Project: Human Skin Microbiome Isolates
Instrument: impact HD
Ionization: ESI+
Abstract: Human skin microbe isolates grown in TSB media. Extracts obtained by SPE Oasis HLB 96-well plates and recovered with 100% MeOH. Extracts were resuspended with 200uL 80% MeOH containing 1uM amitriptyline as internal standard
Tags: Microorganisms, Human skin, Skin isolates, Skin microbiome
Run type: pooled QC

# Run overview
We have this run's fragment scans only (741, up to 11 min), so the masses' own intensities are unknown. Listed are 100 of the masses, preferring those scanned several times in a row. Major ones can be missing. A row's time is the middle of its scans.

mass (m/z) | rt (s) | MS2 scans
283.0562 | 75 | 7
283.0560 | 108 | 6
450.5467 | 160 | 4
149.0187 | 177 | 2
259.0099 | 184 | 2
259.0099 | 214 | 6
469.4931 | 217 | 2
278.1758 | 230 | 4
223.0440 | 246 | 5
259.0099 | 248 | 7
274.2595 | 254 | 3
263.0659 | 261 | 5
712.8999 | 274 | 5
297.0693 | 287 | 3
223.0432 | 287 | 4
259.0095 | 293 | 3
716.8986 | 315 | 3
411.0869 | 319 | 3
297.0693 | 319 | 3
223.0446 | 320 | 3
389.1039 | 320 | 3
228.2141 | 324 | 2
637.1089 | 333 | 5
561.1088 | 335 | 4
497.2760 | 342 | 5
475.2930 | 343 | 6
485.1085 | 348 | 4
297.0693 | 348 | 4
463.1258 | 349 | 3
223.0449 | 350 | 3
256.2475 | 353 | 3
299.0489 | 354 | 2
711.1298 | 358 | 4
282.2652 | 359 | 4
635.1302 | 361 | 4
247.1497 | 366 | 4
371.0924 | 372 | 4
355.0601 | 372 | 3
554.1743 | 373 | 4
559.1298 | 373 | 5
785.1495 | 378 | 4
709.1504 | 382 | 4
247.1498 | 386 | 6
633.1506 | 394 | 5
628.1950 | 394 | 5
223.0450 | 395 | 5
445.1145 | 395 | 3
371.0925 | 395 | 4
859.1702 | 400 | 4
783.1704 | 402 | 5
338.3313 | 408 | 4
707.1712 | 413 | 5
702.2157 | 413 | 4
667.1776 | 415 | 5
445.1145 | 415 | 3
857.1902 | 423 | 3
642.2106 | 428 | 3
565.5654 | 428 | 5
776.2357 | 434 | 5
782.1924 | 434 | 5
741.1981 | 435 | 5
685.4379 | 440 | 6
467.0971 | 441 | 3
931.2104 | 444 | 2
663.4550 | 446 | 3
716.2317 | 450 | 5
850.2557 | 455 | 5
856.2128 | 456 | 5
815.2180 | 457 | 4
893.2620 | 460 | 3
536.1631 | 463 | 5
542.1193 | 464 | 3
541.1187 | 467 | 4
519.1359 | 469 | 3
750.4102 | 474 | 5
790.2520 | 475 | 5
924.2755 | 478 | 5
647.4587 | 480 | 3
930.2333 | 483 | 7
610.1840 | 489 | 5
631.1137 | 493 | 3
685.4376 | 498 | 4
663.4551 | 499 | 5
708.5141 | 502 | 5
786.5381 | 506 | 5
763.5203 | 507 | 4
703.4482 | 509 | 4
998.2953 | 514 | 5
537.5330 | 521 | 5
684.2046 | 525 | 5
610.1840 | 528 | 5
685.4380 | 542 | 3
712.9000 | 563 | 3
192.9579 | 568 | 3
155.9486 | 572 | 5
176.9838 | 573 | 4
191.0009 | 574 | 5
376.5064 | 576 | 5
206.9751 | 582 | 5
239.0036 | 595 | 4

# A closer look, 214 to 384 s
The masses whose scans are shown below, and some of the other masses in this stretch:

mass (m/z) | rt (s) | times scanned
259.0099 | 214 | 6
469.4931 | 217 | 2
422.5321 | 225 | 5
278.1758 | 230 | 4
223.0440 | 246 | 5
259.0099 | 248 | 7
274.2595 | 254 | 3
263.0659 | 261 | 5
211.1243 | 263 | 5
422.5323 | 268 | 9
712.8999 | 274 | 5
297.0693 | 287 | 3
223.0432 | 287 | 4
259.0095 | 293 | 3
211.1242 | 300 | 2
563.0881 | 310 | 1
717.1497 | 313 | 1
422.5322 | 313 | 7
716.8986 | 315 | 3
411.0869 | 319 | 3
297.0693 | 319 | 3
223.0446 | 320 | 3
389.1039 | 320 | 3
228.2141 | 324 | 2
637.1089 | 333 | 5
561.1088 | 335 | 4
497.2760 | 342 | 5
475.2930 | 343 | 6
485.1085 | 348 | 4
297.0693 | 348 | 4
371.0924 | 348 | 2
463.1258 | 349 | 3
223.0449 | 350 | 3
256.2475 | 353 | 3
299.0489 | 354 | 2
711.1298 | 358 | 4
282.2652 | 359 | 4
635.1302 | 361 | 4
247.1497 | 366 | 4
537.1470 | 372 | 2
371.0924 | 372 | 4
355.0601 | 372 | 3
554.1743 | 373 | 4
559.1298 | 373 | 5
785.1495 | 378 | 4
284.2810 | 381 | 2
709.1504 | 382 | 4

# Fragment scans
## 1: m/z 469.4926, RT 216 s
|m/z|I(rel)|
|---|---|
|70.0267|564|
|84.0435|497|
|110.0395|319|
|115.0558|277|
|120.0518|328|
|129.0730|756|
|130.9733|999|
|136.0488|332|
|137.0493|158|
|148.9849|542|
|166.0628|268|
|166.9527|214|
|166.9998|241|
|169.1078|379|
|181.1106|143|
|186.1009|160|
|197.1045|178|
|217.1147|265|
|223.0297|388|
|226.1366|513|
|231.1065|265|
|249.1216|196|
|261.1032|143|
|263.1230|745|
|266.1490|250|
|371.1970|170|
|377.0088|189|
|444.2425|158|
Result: Low-mass fragments fit 169.1078 C7H13N4O+.

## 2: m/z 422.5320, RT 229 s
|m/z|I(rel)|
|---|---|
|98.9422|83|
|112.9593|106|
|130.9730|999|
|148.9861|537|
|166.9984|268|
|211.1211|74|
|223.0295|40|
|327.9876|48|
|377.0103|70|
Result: Likely inorganic or metal-containing ion.

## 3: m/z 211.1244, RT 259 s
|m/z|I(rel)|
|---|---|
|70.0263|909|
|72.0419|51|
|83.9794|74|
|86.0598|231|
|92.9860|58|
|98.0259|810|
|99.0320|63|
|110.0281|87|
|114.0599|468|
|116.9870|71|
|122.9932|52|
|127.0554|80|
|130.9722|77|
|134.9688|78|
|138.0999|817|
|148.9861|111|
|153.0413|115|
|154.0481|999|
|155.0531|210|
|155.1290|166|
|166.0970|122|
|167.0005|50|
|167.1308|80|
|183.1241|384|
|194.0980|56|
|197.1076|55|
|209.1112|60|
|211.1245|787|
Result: Unassigned.

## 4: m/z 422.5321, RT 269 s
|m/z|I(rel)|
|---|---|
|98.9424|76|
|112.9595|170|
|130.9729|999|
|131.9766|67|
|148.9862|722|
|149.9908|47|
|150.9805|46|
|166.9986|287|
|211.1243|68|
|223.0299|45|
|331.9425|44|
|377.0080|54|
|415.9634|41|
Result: Likely inorganic or metal-containing ion.

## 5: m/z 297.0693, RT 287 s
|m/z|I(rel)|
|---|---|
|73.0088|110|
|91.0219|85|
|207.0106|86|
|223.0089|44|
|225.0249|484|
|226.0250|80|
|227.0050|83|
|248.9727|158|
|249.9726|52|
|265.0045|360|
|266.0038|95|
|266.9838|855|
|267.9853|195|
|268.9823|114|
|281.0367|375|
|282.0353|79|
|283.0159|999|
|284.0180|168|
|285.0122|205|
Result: Likely metal adduct ion. A better scan would help confirm this.

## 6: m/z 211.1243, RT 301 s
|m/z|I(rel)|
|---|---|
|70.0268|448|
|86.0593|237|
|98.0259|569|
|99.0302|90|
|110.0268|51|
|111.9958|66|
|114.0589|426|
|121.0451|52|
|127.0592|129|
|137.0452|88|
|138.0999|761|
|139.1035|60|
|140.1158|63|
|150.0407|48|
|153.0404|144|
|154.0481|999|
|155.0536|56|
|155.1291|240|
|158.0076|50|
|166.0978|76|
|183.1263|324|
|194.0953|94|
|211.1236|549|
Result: Unassigned.

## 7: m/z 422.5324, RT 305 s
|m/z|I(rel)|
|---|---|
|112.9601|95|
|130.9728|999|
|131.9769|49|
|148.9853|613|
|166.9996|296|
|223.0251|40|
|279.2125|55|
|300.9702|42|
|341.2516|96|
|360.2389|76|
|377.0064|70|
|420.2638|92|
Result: Likely inorganic or metal-containing ion.

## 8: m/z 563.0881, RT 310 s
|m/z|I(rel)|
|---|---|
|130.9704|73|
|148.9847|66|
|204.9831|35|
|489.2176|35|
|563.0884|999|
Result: Likely inorganic or metal-containing ion.

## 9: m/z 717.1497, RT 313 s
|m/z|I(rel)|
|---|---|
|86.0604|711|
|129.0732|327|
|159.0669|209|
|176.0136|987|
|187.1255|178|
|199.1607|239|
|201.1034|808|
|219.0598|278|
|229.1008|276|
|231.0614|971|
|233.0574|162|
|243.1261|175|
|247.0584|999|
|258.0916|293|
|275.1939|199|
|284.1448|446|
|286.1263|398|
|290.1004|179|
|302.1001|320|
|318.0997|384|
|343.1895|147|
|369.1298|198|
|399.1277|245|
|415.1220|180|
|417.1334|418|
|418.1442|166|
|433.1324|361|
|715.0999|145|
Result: Low-mass fragments fit 159.0669 C8H7N4+, 86.0604 C4H8NO+.

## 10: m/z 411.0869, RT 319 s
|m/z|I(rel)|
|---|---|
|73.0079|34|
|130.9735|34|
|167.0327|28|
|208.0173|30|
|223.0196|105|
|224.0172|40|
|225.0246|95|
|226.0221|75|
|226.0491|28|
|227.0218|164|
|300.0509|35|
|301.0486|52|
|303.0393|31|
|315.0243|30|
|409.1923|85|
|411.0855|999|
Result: Likely inorganic or metal-containing ion. A better scan would help confirm this.

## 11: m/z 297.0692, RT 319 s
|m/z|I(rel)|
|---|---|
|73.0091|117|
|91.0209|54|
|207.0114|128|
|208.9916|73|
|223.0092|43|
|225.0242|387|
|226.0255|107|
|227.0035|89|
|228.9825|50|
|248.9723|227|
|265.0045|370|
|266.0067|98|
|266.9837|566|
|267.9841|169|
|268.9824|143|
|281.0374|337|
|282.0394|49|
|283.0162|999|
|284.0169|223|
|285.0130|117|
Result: Likely metal adduct ion. A better scan would help confirm this.

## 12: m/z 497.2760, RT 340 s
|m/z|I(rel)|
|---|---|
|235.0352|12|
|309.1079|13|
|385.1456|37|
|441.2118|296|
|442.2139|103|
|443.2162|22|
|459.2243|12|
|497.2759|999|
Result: Ion formula probably C26H34N8NaO+. A better scan would help confirm this.
Fragment ions:
- 497.2759 C26H34N8NaO+ (precursor)
- 441.2118 C22H26N8NaO+ loss of C4H8

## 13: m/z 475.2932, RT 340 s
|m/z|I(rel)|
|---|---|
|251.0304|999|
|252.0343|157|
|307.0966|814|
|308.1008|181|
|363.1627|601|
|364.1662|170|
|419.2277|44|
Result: Ion formula probably C26H35N8O+. Another ion of the same compound would help confirm this. Much of the strong signal is not assigned to this ion.

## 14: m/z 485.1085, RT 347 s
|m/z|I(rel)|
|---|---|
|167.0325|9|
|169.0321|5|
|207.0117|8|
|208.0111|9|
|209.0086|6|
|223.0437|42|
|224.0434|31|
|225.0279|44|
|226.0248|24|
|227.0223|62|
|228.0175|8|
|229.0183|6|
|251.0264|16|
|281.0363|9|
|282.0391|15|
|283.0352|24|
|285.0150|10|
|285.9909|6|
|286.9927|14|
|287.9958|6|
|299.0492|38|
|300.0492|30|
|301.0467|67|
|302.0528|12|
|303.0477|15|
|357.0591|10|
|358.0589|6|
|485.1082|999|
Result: Likely siloxane background ion. A better scan would help confirm this.

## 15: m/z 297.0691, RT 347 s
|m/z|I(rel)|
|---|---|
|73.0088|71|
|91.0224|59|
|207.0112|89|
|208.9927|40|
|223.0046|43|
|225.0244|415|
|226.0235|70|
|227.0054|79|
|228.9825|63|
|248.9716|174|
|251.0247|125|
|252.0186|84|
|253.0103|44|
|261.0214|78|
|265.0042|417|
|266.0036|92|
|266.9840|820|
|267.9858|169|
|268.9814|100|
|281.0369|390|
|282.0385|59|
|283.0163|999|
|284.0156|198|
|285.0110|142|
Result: Likely metal adduct ion. A better scan would help confirm this.

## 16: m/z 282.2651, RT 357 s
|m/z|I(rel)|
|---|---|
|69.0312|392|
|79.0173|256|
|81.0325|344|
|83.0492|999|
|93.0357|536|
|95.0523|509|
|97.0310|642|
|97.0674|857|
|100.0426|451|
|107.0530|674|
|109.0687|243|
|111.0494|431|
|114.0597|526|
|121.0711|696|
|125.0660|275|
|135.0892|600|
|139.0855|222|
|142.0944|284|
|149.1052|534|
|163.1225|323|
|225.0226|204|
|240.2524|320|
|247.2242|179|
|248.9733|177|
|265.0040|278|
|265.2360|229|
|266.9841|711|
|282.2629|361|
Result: Not annotated.

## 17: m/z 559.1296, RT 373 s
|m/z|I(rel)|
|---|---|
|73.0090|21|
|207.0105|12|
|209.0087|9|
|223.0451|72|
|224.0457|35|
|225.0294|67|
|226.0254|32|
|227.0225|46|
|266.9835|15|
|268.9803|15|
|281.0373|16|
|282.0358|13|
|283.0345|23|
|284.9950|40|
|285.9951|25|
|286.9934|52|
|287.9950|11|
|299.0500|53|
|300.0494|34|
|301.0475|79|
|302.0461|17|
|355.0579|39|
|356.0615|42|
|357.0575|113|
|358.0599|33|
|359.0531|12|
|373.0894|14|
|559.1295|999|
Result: Ion formula probably C26H25ClN6NaO3S+. A better scan would help confirm this.
Possible structures for C26H25ClN6O3S [M+Na]+ (probability):
- N#CCCN(C1CCCC1)S(=O)(=O)c1ccc(Nc2ncc3c(n2)-c2ccc(Cl)cc2NC(=O)C3)cc1 (8%)
- [C-]#[N+]CCN(C1CCCC1)S(=O)(=O)c1ccc(Nc2ncc3c(n2)-c2ccc(Cl)cc2NC(=O)C3)cc1 (3%)
- other (89%)
Fragment ions:
- 559.1295 C26H25ClN6NaO3S+ (precursor)
- 356.0615 C18H15ClN3OS+
- 268.9803 C13H7ClNaOS+
- 209.0087 C7H7ClN2NaO2+

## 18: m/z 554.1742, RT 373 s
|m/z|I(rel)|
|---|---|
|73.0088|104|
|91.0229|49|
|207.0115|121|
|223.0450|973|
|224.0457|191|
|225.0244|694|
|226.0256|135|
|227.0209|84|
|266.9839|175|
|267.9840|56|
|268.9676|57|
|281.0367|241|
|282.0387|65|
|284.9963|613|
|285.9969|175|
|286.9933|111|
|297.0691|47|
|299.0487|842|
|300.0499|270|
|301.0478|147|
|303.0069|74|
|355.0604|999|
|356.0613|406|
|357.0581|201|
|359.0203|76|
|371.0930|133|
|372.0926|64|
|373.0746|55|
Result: Ion formula probably C26H29ClN7O3S+. Another ion of the same compound would help confirm this.
Fragment ions:
- 286.9933 C15H8ClO2S+
- 225.0244 C10H10ClN2S+
- 207.0115 C10H7O3S+

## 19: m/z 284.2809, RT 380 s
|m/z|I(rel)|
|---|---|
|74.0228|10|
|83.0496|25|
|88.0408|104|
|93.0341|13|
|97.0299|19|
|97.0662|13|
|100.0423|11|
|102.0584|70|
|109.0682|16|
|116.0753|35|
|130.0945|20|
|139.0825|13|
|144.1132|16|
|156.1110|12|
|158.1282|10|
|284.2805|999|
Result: Low-mass fragments fit 83.0496 C5H7O+.

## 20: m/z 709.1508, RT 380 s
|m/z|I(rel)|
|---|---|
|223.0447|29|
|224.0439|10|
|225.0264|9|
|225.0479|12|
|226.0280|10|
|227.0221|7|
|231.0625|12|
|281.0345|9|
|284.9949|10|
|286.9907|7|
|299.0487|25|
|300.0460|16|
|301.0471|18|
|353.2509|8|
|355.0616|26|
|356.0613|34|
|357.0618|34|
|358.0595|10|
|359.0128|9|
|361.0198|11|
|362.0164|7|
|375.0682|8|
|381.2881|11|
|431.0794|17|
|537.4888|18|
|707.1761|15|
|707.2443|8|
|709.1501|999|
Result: Ranked ion formulas (unconfirmed): C31H30N2NaO16+ 0.15.

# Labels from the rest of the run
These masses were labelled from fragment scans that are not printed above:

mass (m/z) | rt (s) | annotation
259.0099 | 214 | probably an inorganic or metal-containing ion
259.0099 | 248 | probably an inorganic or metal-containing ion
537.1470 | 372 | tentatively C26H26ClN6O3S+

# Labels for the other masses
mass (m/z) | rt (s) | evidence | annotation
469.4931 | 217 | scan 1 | unknown
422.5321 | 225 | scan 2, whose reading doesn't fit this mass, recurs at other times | unknown (perhaps background, or a peak's tail)
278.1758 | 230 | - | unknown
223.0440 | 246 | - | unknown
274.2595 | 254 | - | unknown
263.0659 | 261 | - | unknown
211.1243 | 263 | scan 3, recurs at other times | unknown (perhaps background, or a peak's tail)
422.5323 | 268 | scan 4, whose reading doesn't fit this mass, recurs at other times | unknown (perhaps background, or a peak's tail)
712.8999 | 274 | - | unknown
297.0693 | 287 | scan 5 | probably a metal adduct ion
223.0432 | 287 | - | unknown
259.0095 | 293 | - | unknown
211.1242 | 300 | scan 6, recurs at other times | unknown (perhaps background, or a peak's tail)
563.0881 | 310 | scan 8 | probably an inorganic or metal-containing ion
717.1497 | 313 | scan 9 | unknown
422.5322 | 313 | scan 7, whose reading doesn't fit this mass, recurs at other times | unknown (perhaps background, or a peak's tail)
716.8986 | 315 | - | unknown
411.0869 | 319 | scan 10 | probably an inorganic or metal-containing ion
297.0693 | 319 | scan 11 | probably a metal adduct ion
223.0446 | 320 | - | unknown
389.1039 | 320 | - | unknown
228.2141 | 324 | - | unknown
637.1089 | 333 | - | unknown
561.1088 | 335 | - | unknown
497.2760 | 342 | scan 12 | tentatively C26H34N8NaO+
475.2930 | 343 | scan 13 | tentatively C26H35N8O+ (the spectrum may be mixed)
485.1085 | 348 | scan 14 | probably a siloxane background ion
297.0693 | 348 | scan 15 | probably a metal adduct ion
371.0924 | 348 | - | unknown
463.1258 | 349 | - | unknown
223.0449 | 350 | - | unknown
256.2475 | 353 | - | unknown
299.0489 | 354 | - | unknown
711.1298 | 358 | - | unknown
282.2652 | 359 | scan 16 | unknown
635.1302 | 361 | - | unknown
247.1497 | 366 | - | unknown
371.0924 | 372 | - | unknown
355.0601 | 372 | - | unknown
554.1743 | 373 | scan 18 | tentatively C26H29ClN7O3S+
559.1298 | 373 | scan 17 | tentatively C26H25ClN6NaO3S+
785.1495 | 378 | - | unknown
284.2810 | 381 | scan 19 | unknown
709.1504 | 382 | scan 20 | unknown